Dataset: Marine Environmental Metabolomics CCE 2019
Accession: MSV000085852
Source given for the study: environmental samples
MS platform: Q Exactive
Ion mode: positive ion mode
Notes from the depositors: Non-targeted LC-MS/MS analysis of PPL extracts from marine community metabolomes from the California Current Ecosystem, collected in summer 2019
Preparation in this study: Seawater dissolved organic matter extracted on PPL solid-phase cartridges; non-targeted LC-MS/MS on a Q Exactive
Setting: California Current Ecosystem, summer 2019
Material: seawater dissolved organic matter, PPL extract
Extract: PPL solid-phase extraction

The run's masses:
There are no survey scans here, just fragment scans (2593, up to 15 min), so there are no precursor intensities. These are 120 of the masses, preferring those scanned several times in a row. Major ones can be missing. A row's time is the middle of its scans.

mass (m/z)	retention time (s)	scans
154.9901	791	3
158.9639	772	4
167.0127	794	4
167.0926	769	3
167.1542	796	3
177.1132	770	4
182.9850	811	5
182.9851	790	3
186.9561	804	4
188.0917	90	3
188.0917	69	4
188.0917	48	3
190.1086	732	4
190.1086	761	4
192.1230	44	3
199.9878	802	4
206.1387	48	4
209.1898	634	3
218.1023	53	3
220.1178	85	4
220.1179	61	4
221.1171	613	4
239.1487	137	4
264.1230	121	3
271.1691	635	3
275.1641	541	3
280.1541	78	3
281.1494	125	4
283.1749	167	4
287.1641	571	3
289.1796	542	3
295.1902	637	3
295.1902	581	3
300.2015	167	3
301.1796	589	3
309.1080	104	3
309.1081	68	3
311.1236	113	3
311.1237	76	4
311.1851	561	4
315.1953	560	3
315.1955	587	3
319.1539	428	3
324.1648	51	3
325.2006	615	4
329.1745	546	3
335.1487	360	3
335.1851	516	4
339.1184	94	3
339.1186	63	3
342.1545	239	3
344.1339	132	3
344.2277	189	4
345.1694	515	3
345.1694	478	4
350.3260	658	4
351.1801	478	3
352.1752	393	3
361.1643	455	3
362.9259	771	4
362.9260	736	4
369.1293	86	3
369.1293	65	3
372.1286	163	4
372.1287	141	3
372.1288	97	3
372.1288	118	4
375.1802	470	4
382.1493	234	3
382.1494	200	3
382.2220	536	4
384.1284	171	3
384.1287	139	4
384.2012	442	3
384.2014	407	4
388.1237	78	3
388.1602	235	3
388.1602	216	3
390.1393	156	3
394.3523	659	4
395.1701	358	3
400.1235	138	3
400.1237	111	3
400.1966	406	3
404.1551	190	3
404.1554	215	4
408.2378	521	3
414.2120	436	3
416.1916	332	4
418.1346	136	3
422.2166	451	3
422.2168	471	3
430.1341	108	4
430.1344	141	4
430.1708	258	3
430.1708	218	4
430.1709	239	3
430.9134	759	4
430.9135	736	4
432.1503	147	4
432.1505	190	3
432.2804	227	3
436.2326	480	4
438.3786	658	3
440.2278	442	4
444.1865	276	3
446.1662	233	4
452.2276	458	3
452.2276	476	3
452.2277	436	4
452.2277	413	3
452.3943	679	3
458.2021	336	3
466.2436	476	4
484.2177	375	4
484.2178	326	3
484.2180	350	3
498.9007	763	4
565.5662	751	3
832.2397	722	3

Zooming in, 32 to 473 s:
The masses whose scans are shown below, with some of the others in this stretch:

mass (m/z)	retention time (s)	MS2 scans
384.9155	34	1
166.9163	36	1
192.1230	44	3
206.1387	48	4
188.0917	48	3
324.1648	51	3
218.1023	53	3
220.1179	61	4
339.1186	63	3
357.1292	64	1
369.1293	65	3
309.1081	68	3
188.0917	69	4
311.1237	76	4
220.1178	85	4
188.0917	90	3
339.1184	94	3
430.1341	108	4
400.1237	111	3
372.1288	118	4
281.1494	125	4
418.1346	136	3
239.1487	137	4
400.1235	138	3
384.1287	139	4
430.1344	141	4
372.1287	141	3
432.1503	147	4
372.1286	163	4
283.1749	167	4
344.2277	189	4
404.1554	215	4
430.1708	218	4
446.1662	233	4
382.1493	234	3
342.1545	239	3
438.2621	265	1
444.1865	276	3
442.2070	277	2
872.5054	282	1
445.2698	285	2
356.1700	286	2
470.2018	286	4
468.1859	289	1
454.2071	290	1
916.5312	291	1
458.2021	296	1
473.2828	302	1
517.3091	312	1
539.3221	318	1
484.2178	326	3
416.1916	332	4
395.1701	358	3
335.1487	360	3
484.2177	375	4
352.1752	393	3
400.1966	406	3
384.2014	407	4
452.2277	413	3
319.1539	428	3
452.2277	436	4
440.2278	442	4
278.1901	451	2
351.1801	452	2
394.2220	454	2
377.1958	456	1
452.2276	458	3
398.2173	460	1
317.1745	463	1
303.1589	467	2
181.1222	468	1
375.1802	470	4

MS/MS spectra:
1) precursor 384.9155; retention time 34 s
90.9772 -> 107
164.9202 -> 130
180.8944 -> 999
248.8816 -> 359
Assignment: Likely inorganic or metal-containing ion.

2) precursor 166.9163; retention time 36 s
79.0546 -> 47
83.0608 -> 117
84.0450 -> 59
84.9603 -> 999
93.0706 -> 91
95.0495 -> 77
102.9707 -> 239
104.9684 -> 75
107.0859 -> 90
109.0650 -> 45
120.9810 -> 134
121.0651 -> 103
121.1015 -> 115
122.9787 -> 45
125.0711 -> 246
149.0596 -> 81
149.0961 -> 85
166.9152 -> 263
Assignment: Unknown.

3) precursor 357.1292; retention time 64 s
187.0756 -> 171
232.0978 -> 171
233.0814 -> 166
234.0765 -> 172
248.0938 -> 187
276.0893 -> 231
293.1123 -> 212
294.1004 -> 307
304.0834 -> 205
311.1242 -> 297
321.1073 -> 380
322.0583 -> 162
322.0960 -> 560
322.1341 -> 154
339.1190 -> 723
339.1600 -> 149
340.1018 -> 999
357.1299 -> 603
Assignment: Ion formula probably C15H21N2O8+.
Peaks:
  m/z 187.0756 C12H11O2+
  m/z 232.0978 C13H14NO3+
  m/z 233.0814 C13H13O4+
  m/z 234.0765 C12H12NO4+
  m/z 304.0834 C15H14NO6+
  m/z 311.1242 C14H19N2O6+
  m/z 339.1190 C15H19N2O7+
  m/z 357.1299 precursor

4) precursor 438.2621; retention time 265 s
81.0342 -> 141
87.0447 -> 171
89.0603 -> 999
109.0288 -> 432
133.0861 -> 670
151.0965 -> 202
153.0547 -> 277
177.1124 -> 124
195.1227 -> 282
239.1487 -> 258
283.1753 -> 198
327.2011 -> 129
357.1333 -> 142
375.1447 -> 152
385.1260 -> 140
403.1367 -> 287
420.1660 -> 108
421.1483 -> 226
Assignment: Ion formula probably C25H37NNaO4+. This spectrum alone may not be enough to confirm it.
Peaks:
  m/z 81.0342 C5H5O+
  m/z 87.0447 C4H7O2+
  m/z 109.0288 C6H5O2+
  m/z 151.0965 C6H15O4+
  m/z 153.0547 C8H9O3+

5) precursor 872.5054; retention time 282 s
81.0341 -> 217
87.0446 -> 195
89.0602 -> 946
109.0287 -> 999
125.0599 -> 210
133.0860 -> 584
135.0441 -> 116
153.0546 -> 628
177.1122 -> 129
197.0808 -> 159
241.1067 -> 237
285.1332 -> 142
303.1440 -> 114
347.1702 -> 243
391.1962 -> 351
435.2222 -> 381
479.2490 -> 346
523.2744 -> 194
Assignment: Small ions: 153.0546 C8H9O3+, 133.0860 C6H13O3+, 125.0599 C7H9O2+, 109.0287 C6H5O2+, 89.0602 C4H9O2+, 87.0446 C4H7O2+, 81.0341 C5H5O+.

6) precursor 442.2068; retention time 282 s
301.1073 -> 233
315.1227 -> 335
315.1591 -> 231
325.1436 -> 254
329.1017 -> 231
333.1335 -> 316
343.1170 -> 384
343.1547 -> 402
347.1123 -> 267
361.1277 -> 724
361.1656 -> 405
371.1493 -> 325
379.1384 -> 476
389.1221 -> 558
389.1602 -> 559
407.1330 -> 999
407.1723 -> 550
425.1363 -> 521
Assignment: Ion C21H32NO9+, likely [M+NH4]+ of C21H28O9; structure open.

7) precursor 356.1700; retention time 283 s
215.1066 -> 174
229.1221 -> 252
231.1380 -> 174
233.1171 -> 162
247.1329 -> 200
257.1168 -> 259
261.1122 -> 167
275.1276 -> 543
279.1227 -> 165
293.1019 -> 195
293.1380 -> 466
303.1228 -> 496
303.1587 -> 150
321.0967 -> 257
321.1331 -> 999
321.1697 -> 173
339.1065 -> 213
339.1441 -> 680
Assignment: Ion C17H26NO7+, likely [M+NH4]+ of C17H22O7; structure open.
Peaks:
  m/z 215.1066 C14H15O2+
  m/z 229.1221 C15H17O2+
  m/z 231.1380 C15H19O2+
  m/z 233.1171 C14H17O3+
  m/z 247.1329 C15H19O3+
  m/z 261.1122 C15H17O4+
  m/z 275.1276 C16H19O4+
  m/z 279.1227 C15H19O5+
  m/z 293.1019 C15H17O6+
  m/z 303.1228 C17H19O5+
  m/z 339.1441 C17H23O7+

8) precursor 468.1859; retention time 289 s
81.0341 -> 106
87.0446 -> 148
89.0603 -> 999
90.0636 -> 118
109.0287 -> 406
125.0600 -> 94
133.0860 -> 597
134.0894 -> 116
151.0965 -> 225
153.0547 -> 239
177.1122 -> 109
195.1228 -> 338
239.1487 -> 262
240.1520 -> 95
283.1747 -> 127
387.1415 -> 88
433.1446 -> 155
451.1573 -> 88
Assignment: Ion C22H30NO10+, likely [M+NH4]+ of C22H26O10; structure open. This scan alone may not settle the call.
Peaks:
  m/z 81.0341 C5H5O+
  m/z 87.0446 C4H7O2+
  m/z 89.0603 C4H9O2+
  m/z 109.0287 C6H5O2+
  m/z 125.0600 C7H9O2+
  m/z 133.0860 C6H13O3+
  m/z 151.0965 C6H15O4+
  m/z 153.0547 C8H9O3+
  m/z 177.1122 C8H17O4+
  m/z 195.1228 C8H19O5+
  m/z 239.1487 C10H23O6+

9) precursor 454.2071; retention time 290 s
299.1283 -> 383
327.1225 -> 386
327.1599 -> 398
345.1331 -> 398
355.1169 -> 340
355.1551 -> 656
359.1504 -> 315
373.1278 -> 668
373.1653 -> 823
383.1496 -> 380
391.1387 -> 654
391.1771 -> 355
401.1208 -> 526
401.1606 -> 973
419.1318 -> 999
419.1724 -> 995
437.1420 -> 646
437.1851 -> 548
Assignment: Ion C22H32NO9+, likely [M+NH4]+ of C22H28O9; structure open.
Peaks:
  m/z 327.1599 C20H23O4+
  m/z 355.1551 C21H23O5+
  m/z 359.1504 C20H23O6+
  m/z 373.1653 C21H25O6+
  m/z 383.1496 C22H23O6+
  m/z 391.1387 C20H23O8+
  m/z 391.1771 C21H27O7+
  m/z 401.1606 C22H25O7+
  m/z 419.1724 C22H27O8+

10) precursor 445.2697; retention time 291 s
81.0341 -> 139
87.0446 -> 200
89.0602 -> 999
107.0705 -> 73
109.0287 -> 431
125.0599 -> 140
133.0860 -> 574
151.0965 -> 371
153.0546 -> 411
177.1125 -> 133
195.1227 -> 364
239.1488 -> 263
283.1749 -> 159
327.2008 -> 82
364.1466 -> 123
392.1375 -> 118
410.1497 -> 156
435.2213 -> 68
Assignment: Small ions: 153.0546 C8H9O3+, 133.0860 C6H13O3+, 125.0599 C7H9O2+, 109.0287 C6H5O2+, 107.0705 C4H11O3+, 89.0602 C4H9O2+, 87.0446 C4H7O2+, 81.0341 C5H5O+.

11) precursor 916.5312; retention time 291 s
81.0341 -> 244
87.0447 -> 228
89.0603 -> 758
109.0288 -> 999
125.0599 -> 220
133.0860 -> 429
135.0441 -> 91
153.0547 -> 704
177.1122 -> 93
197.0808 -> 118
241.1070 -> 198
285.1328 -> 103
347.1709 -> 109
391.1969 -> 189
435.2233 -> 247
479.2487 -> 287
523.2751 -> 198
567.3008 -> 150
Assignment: Small ions: 153.0547 C8H9O3+, 133.0860 C6H13O3+, 125.0599 C7H9O2+, 109.0288 C6H5O2+, 89.0603 C4H9O2+, 87.0447 C4H7O2+, 81.0341 C5H5O+.

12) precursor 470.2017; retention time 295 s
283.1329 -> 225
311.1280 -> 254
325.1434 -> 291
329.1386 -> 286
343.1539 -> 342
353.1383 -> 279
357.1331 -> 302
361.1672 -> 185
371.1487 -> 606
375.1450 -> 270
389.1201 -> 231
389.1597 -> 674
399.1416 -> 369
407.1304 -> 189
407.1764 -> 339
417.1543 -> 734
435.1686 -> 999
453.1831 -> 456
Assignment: Ion C22H32NO10+, likely [M+NH4]+ of C22H28O10; structure open.

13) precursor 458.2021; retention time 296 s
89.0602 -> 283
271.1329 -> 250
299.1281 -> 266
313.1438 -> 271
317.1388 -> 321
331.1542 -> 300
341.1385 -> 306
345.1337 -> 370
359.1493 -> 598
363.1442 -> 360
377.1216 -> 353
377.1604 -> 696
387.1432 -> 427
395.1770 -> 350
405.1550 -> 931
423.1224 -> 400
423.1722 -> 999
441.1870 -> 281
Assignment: Ion C21H32NO10+, likely [M+NH4]+ of C21H28O10; structure open.
Peaks:
  m/z 89.0602 C4H9O2+
  m/z 299.1281 C18H19O4+
  m/z 313.1438 C19H21O4+
  m/z 317.1388 C18H21O5+
  m/z 331.1542 C19H23O5+
  m/z 341.1385 C20H21O5+
  m/z 345.1337 C19H21O6+
  m/z 359.1493 C20H23O6+
  m/z 363.1442 C19H23O7+
  m/z 377.1604 C20H25O7+
  m/z 405.1550 C21H25O8+

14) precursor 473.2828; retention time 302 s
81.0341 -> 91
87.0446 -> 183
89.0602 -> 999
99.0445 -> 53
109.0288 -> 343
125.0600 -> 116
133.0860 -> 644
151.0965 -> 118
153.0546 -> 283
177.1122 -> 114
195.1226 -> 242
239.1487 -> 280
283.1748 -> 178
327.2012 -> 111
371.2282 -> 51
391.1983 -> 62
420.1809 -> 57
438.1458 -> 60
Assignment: Small ions: 153.0546 C8H9O3+, 133.0860 C6H13O3+, 125.0600 C7H9O2+, 109.0288 C6H5O2+, 99.0445 C5H7O2+, 89.0602 C4H9O2+, 87.0446 C4H7O2+, 81.0341 C5H5O+.

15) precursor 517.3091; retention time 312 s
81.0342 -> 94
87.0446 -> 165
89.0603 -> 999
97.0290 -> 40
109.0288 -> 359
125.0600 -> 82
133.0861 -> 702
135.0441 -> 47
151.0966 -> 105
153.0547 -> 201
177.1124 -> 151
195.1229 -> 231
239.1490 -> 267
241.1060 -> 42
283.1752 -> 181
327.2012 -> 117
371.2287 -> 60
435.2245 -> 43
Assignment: Small ions: 153.0547 C8H9O3+, 133.0861 C6H13O3+, 125.0600 C7H9O2+, 109.0288 C6H5O2+, 89.0603 C4H9O2+, 87.0446 C4H7O2+, 81.0342 C5H5O+.

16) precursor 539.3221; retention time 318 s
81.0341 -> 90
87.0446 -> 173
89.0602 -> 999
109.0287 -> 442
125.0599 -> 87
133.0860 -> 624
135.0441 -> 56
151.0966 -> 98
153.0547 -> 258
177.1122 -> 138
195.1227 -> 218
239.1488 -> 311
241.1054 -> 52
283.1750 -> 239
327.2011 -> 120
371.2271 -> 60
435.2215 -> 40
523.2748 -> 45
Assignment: Small ions: 153.0547 C8H9O3+, 133.0860 C6H13O3+, 125.0599 C7H9O2+, 109.0287 C6H5O2+, 89.0602 C4H9O2+, 87.0446 C4H7O2+, 81.0341 C5H5O+.

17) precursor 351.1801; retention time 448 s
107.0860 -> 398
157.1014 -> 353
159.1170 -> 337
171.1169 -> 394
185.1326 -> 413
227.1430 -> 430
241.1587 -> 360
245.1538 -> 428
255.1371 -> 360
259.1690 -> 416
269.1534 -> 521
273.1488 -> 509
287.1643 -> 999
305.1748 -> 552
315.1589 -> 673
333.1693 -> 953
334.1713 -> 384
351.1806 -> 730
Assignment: Ion C19H27O6+, likely [M+H]+ of C19H26O6; structure open.
Peaks:
  m/z 107.0860 C8H11+
  m/z 157.1014 C12H13+
  m/z 159.1170 C12H15+
  m/z 171.1169 C13H15+
  m/z 185.1326 C14H17+
  m/z 227.1430 C16H19O+
  m/z 241.1587 C17H21O+
  m/z 245.1538 C16H21O2+
  m/z 269.1534 C18H21O2+
  m/z 273.1488 C17H21O3+
  m/z 287.1643 C18H23O3+
  m/z 305.1748 C18H25O4+
  m/z 351.1806 precursor

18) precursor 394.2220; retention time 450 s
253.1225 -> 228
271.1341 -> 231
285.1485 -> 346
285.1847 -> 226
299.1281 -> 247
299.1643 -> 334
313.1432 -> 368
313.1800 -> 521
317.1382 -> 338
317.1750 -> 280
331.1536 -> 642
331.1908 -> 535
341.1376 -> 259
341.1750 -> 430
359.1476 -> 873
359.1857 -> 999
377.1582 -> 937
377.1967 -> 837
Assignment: Ion C21H32NO6+, likely [M+NH4]+ of C21H28O6; structure open.
Peaks:
  m/z 285.1485 C18H21O3+
  m/z 299.1281 C18H19O4+
  m/z 299.1643 C19H23O3+
  m/z 313.1800 C20H25O3+
  m/z 317.1750 C19H25O4+
  m/z 331.1908 C20H27O4+
  m/z 341.1750 C21H25O4+
  m/z 359.1857 C21H27O5+
  m/z 377.1967 C21H29O6+

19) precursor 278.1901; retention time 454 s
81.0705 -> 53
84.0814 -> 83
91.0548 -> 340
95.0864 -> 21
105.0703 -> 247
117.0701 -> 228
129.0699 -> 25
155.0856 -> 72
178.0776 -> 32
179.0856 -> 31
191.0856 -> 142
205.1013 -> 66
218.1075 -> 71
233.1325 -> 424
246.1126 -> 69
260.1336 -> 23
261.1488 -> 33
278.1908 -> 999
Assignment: The ion is C20H24N+. Class: Dibenzocycloheptenes.
Peaks:
  m/z 81.0705 C6H9+
  m/z 84.0814 C5H10N+
  m/z 91.0548 C7H7+
  m/z 95.0864 C7H11+
  m/z 105.0703 C8H9+
  m/z 117.0701 C9H9+
  m/z 129.0699 C10H9+
  m/z 155.0856 C12H11+
  m/z 179.0856 C14H11+
  m/z 191.0856 C15H11+
  m/z 205.1013 C16H13+
  m/z 233.1325 C18H17+
  m/z 278.1908 precursor

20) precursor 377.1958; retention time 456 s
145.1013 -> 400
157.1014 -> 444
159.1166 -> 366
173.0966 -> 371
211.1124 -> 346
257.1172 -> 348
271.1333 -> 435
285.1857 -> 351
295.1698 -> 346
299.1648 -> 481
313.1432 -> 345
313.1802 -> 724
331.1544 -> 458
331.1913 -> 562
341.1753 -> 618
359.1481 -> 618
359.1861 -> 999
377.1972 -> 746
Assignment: Comes out with scan 18, and together they fit one molecule, C21H28O6, as [M+NH4]+ there and [M+H]+ here. The ion is then C21H29O6+.
Peaks:
  m/z 145.1013 C11H13+
  m/z 157.1014 C12H13+
  m/z 159.1166 C12H15+
  m/z 173.0966 C12H13O+
  m/z 211.1124 C15H15O+
  m/z 257.1172 C16H17O3+
  m/z 271.1333 C17H19O3+
  m/z 285.1857 C19H25O2+
  m/z 295.1698 C20H23O2+
  m/z 299.1648 C19H23O3+
  m/z 313.1802 C20H25O3+
  m/z 331.1544 C19H23O5+
  m/z 331.1913 C20H27O4+
  m/z 341.1753 C21H25O4+
  m/z 359.1861 C21H27O5+
  m/z 377.1972 precursor

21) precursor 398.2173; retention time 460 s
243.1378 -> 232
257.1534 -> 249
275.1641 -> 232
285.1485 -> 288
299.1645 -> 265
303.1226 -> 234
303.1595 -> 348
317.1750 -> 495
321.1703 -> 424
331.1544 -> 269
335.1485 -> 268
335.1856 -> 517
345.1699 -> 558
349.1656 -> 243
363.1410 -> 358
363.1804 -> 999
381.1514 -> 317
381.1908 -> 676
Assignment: Ion C20H32NO7+, likely [M+NH4]+ of C20H28O7; structure open.
Peaks:
  m/z 257.1534 C17H21O2+
  m/z 275.1641 C17H23O3+
  m/z 285.1485 C18H21O3+
  m/z 299.1645 C19H23O3+
  m/z 303.1226 C17H19O5+
  m/z 303.1595 C18H23O4+
  m/z 317.1750 C19H25O4+
  m/z 321.1703 C18H25O5+
  m/z 331.1544 C19H23O5+
  m/z 335.1856 C19H27O5+
  m/z 345.1699 C20H25O5+
  m/z 349.1656 C19H25O6+
  m/z 363.1804 C20H27O6+
  m/z 381.1908 C20H29O7+

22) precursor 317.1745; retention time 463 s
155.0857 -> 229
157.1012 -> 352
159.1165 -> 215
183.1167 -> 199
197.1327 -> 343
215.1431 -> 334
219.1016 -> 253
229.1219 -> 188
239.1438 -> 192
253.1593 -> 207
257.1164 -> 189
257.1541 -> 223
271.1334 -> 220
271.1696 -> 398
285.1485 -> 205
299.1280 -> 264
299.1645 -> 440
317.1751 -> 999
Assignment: The ion is C19H25O4+.
Peaks:
  m/z 155.0857 C12H11+
  m/z 157.1012 C12H13+
  m/z 159.1165 C12H15+
  m/z 183.1167 C14H15+
  m/z 197.1327 C15H17+
  m/z 215.1431 C15H19O+
  m/z 219.1016 C13H15O3+
  m/z 239.1438 C17H19O+
  m/z 253.1593 C18H21O+
  m/z 257.1541 C17H21O2+
  m/z 271.1334 C17H19O3+
  m/z 271.1696 C18H23O2+
  m/z 285.1485 C18H21O3+
  m/z 299.1645 C19H23O3+
  m/z 317.1751 precursor

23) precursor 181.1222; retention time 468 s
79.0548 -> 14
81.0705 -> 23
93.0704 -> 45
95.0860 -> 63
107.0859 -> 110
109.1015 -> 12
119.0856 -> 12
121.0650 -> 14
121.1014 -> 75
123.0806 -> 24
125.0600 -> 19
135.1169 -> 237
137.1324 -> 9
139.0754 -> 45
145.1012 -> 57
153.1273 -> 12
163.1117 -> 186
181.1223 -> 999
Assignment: [M+H]+, C11H16O2, CC1(C)CCCC2(C)OC(=O)C=C12, Dihydroactinidiolide [level 2].
Peaks:
  m/z 79.0548 C6H7+
  m/z 81.0705 C6H9+
  m/z 93.0704 C7H9+
  m/z 95.0860 C7H11+
  m/z 107.0859 C8H11+
  m/z 109.1015 C8H13+
  m/z 119.0856 C9H11+
  m/z 121.0650 C8H9O+
  m/z 121.1014 C9H13+
  m/z 123.0806 C8H11O+
  m/z 125.0600 C7H9O2+
  m/z 135.1169 C10H15+
  m/z 137.1324 C10H17+
  m/z 139.0754 C8H11O2+
  m/z 145.1012 C11H13+
  m/z 153.1273 C10H17O+
  m/z 163.1117 C11H15O+
  m/z 181.1223 precursor

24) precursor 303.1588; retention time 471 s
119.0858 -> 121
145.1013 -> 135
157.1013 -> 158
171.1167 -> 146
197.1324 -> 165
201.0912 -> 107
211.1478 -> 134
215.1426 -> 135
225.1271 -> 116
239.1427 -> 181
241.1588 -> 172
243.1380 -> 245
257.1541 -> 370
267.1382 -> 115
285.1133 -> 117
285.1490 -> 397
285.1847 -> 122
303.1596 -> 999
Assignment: The ion is C18H23O4+.
Peaks:
  m/z 119.0858 C9H11+
  m/z 145.1013 C11H13+
  m/z 157.1013 C12H13+
  m/z 171.1167 C13H15+
  m/z 197.1324 C15H17+
  m/z 201.0912 C13H13O2+
  m/z 211.1478 C16H19+
  m/z 225.1271 C16H17O+
  m/z 241.1588 C17H21O+
  m/z 243.1380 C16H19O2+
  m/z 257.1541 C17H21O2+
  m/z 267.1382 C18H19O2+
  m/z 285.1490 C18H21O3+
  m/z 303.1596 precursor

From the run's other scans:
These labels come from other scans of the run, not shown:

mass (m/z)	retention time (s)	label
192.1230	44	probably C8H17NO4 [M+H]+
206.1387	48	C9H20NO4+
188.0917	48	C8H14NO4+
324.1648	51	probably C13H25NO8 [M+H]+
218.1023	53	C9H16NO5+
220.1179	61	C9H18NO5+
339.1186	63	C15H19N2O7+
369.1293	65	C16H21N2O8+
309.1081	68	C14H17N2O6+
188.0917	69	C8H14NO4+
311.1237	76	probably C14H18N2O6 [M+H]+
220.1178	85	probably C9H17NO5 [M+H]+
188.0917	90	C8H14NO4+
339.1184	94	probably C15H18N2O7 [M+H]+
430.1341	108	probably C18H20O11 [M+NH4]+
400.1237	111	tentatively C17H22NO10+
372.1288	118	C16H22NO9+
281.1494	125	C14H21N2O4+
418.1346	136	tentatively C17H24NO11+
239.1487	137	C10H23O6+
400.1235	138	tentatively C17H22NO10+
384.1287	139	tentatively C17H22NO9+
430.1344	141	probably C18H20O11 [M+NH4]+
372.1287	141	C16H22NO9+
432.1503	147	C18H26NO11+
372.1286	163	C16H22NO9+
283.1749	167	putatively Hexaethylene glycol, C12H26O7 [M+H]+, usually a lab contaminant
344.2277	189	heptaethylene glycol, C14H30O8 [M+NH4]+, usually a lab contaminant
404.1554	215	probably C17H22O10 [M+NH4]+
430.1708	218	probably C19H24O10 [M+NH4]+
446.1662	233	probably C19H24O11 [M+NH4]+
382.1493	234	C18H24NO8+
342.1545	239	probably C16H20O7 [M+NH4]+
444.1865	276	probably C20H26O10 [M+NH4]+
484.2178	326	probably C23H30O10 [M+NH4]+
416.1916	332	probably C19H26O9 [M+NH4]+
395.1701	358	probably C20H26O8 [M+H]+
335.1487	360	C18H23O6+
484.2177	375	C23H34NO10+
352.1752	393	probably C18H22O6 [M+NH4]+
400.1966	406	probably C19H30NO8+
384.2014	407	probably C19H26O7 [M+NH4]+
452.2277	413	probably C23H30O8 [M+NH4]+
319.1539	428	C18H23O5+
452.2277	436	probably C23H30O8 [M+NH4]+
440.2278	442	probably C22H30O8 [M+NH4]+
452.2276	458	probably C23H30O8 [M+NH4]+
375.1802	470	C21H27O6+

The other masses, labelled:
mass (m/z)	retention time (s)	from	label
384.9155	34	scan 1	probably an inorganic or metal-containing ion
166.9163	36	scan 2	unknown
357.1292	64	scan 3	tentatively C15H21N2O8+
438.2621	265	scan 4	tentatively C25H37NNaO4+
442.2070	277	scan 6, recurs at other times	probably C21H28O9 [M+NH4]+ (perhaps background, or a peak's tail)
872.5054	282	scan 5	unknown
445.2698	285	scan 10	unknown
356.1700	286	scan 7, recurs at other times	probably C17H22O7 [M+NH4]+ (perhaps background, or a peak's tail)
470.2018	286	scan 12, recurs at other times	probably C22H28O10 [M+NH4]+ (perhaps background, or a peak's tail)
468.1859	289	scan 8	probably C22H26O10 [M+NH4]+
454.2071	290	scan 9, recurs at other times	probably C22H28O9 [M+NH4]+ (perhaps background, or a peak's tail)
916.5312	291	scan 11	unknown
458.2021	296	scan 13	probably C21H28O10 [M+NH4]+
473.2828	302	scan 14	unknown
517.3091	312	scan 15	unknown
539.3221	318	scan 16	unknown
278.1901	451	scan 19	C20H24N+
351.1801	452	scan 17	probably C19H26O6 [M+H]+
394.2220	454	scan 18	probably C21H28O6 [M+NH4]+
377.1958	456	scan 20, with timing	probably [M+H]+ of the molecule that gives 394.2220 (C21H28O6)
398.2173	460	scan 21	probably C20H28O7 [M+NH4]+
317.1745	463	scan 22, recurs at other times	C19H25O4+ (perhaps background, or a peak's tail)
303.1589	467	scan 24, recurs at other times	C18H23O4+ (perhaps background, or a peak's tail)
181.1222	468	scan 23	putatively Dihydroactinidiolide, C11H16O2 [M+H]+

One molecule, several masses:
- At 454 s, 2 masses probably come from one molecule, C21H28O6: 394.2220 [M+NH4]+ and 377.1958 [M+H]+.